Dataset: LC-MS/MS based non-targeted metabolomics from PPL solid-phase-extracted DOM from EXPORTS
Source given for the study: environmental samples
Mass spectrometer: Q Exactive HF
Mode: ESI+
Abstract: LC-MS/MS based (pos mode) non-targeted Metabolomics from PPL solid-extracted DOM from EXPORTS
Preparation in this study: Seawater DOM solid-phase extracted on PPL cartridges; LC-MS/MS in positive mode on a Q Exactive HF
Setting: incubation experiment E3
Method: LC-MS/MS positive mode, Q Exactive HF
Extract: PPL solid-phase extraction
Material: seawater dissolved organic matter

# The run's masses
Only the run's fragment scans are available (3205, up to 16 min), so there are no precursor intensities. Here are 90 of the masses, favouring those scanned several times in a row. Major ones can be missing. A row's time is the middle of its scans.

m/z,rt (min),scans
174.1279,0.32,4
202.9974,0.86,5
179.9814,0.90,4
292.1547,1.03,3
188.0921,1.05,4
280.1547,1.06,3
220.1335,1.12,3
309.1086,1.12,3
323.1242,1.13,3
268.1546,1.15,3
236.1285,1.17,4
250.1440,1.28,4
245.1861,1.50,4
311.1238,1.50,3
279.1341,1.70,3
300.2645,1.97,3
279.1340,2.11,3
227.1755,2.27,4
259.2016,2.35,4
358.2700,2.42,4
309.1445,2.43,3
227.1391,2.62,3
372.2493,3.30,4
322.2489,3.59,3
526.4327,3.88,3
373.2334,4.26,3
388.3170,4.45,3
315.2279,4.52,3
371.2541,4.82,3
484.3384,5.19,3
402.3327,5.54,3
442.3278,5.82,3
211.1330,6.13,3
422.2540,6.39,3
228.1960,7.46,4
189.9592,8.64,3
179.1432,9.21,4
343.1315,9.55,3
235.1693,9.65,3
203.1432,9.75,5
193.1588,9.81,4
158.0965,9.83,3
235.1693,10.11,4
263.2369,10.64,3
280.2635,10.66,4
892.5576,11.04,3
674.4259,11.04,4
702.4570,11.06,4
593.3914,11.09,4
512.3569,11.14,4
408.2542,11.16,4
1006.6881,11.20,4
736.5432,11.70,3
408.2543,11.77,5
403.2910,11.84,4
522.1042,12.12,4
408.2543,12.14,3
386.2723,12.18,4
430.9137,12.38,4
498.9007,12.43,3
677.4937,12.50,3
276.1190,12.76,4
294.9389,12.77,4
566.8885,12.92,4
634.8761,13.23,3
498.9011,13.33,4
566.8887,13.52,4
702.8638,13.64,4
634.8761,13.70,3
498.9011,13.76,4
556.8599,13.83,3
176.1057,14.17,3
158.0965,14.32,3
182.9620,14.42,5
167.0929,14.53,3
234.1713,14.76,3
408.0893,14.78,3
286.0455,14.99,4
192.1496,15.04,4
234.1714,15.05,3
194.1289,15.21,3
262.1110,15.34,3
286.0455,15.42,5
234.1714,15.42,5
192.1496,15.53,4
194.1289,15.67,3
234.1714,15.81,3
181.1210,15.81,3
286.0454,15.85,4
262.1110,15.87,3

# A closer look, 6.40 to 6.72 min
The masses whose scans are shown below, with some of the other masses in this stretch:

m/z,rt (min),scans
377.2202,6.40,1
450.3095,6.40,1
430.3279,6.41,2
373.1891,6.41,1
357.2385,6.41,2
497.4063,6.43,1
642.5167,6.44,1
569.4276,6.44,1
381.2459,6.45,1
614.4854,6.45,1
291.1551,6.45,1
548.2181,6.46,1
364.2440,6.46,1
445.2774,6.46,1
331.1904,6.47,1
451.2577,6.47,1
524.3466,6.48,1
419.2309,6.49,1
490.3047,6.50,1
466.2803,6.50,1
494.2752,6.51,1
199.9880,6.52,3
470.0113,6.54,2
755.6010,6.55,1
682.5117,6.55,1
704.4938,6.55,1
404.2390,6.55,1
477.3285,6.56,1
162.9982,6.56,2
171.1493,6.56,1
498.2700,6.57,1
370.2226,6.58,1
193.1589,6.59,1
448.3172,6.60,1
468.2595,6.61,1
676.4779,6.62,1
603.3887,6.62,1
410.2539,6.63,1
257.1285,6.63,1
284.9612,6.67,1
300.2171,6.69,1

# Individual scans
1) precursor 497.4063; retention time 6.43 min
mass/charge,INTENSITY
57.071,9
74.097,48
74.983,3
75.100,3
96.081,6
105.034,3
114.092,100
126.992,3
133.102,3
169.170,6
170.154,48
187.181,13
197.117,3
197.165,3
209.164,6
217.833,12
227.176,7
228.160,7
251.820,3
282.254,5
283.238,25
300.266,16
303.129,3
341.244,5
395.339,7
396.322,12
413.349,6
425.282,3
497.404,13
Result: C27H53N4O4+; most likely C27H52N4O4 as [M+H]+. No structure assigned. Class: Fatty Acyls.

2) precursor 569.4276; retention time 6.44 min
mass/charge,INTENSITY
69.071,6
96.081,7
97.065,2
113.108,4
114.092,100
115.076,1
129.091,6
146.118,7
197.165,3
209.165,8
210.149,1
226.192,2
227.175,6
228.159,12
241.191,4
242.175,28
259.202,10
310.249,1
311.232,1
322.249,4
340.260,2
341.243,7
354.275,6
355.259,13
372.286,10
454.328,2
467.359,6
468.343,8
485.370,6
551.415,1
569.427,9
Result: Peaks explained: 242.175 C13H24NO3+, 114.092 C6H12NO+. C30H57N4O6+; most likely C30H56N4O6 as [M+H]+. No structure assigned. Class: Fatty Acyls.
Chance of each structure for C30H56N4O6 [M+H]+:
- CCCCC(=O)NCCCCCC(=O)NCCCCCC(=O)NCCCCCC(=O)NCCCCCC(=O)OC (in silico): 14%
- none of these: 86%

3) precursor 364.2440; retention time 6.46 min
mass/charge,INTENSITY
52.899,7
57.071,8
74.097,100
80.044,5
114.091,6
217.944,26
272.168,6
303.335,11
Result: Small ions: 114.091 C6H12NO+, 74.097 C4H12N+. Ranked ion formulas (unconfirmed): C16H34N3O6+ 0.22.

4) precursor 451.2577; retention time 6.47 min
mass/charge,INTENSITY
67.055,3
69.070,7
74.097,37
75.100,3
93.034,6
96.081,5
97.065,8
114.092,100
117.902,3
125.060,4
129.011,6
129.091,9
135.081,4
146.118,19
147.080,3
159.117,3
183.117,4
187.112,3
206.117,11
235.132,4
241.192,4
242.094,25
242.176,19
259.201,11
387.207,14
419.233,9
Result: Small ions: 146.118 C7H16NO2+, 129.091 C7H13O2+, 114.092 C6H12NO+, 97.065 C6H9O+, 74.097 C4H12N+.

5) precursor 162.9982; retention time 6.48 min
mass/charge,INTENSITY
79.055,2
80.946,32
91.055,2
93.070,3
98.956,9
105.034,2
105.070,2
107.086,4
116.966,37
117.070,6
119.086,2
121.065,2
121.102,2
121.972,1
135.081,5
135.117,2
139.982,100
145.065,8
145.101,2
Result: Reads as inorganic or metal-containing ion. This scan alone may not settle the call.

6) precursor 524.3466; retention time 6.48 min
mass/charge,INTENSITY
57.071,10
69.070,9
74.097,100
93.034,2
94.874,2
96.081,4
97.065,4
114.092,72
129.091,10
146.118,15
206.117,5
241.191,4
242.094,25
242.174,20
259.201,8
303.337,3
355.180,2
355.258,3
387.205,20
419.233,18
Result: Small ions: 146.118 C7H16NO2+, 129.091 C7H13O2+, 114.092 C6H12NO+, 74.097 C4H12N+, 69.070 C5H9+.

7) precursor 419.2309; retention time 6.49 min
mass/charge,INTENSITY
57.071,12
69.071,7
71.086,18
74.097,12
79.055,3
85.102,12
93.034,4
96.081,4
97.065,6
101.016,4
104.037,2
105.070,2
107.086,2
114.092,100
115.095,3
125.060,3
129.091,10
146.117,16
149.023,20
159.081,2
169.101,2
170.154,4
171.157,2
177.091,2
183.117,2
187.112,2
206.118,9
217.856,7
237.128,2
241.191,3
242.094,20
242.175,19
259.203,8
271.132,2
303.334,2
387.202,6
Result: Small ions: 149.023 C8H5O3+, 114.092 C6H12NO+, 74.097 C4H12N+, 71.086 C5H11+, 57.071 C4H9+. Possible markers: 149.023 (phthalate).

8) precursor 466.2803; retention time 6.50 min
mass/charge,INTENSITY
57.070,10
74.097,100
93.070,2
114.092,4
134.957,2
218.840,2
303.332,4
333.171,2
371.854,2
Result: Ranked ion formulas (unconfirmed): C25H40NO7+ 0.81. If C25H40NO7+: fragments: 74.097 C4H12N+, 57.070 C4H9+.

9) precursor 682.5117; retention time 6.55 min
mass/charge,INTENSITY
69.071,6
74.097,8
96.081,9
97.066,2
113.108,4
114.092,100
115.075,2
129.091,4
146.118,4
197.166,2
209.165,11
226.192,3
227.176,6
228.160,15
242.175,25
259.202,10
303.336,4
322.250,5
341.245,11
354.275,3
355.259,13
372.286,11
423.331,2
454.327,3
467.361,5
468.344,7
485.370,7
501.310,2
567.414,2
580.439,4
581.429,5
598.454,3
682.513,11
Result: Fragments: 228.160 C12H22NO3+, 114.092 C6H12NO+. C36H68N5O7+; most likely C36H67N5O7 as [M+H]+. No structure assigned. Class: Fatty Acyls.

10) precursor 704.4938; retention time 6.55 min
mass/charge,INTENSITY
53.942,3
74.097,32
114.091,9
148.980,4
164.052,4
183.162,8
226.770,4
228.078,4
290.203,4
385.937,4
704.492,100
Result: Appears at about the same time as scan 9, and together they fit one molecule, C36H67N5O7, as [M+H]+ there and [M+Na]+ here. So this ion is probably C36H67N5NaO7+.

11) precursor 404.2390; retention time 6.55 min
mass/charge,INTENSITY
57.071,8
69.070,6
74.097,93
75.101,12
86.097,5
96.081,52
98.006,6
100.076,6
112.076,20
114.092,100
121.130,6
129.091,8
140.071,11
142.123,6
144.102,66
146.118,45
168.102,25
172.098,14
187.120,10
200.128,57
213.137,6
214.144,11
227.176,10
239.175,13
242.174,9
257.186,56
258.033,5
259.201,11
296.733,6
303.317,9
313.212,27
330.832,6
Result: Fragment formulas: 257.186 C13H25N2O3+, 200.128 C10H18NO3+, 144.102 C7H14NO2+, 114.092 C6H12NO+, 96.081 C6H10N+, 74.097 C4H12N+. C18H34N3O7+; most likely C18H33N3O7 as [M+H]+. No structure assigned.

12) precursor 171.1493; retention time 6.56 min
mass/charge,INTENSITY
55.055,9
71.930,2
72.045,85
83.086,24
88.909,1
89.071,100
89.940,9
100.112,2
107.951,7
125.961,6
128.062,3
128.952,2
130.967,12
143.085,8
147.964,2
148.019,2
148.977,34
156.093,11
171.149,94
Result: Assigned product ions: 89.071 C3H9N2O+, 72.045 C3H6NO+. Tentatively 3-Cyclohexyl-1,1-dimethylurea, CN(C)C(=O)NC1CCCCC1 (C9H18N2O, [M+H]+).
Chance of each structure for C9H18N2O [M+H]+:
- 3-Cyclohexyl-1,1-dimethylurea, CN(C)C(=O)NC1CCCCC1: 55%
- none of these: 45%

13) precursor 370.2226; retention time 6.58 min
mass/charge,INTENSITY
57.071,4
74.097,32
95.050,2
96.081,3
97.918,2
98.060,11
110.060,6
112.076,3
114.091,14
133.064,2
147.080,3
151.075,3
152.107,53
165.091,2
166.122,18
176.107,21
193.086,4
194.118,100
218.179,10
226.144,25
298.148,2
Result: Composition C19H32NO6+; not identified further.

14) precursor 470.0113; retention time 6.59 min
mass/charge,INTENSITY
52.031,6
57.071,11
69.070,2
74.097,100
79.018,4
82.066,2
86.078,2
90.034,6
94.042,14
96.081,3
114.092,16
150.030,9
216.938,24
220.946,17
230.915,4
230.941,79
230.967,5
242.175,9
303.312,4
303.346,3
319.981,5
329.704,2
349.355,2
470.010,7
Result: Small ions: 150.030 C6H4N3O2+, 114.092 C6H12NO+, 90.034 C6H4N+, 74.097 C4H12N+. Ranked ion formulas (unconfirmed): C20H12N3O7S2+ 0.12.

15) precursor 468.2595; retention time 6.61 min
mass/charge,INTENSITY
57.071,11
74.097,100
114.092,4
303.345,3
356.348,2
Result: Small ions: 74.097 C4H12N+, 57.071 C4H9+. Ranked ion formulas (unconfirmed): C24H38NO8+ 0.75.

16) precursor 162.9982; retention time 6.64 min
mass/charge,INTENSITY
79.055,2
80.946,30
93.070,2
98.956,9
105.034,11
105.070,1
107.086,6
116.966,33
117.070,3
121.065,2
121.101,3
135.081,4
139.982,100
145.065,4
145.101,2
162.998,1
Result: Reads as inorganic or metal-containing ion. This scan alone may not settle the call.

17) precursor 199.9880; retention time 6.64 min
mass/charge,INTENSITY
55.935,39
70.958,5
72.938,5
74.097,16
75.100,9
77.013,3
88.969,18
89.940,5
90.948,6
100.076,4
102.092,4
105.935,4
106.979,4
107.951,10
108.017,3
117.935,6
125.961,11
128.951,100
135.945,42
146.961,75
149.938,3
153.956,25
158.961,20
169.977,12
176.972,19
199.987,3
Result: Reads as inorganic or metal-containing ion.

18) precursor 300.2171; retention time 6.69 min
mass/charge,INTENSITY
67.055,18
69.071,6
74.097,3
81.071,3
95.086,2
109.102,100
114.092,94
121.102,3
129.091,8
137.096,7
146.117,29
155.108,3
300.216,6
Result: C16H30NO4+; most likely C16H29NO4 as [M+H]+. No structure assigned.

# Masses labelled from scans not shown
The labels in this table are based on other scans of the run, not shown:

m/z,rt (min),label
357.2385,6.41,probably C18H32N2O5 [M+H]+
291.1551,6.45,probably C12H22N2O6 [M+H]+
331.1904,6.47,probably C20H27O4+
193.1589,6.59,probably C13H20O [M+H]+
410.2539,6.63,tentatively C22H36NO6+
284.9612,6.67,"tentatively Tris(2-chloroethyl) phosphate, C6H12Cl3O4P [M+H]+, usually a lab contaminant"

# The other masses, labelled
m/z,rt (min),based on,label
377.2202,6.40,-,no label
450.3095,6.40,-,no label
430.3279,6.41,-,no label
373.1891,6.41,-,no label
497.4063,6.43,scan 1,probably C27H52N4O4 [M+H]+
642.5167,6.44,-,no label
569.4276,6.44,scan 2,probably C30H56N4O6 [M+H]+
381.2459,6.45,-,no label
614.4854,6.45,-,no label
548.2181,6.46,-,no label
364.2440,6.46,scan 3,no label
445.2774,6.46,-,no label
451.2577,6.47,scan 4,no label
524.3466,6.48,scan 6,no label
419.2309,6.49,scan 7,no label
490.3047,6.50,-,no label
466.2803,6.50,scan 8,no label
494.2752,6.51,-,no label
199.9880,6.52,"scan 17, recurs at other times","probably an inorganic or metal-containing ion (perhaps background, or a peak's tail)"
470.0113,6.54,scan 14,no label
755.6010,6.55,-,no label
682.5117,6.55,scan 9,probably C36H67N5O7 [M+H]+
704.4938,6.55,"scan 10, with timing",probably [M+Na]+ of the molecule that gives 682.5117 (C36H67N5O7)
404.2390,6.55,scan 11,probably C18H33N3O7 [M+H]+
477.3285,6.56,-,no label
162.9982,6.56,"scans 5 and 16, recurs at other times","probably an inorganic or metal-containing ion (perhaps background, or a peak's tail)"
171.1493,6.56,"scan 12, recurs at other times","tentatively 3-Cyclohexyl-1,1-dimethylurea, C9H18N2O [M+H]+ (perhaps background, or a peak's tail)"
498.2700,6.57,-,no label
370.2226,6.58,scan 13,C19H32NO6+
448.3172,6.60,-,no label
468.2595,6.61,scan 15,no label
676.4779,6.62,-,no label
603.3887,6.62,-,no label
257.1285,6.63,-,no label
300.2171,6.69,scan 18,probably C16H29NO4 [M+H]+

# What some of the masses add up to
- At 6.55 min, 2 masses probably come from one molecule, C36H67N5O7: 682.5117 [M+H]+ and 704.4938 [M+Na]+.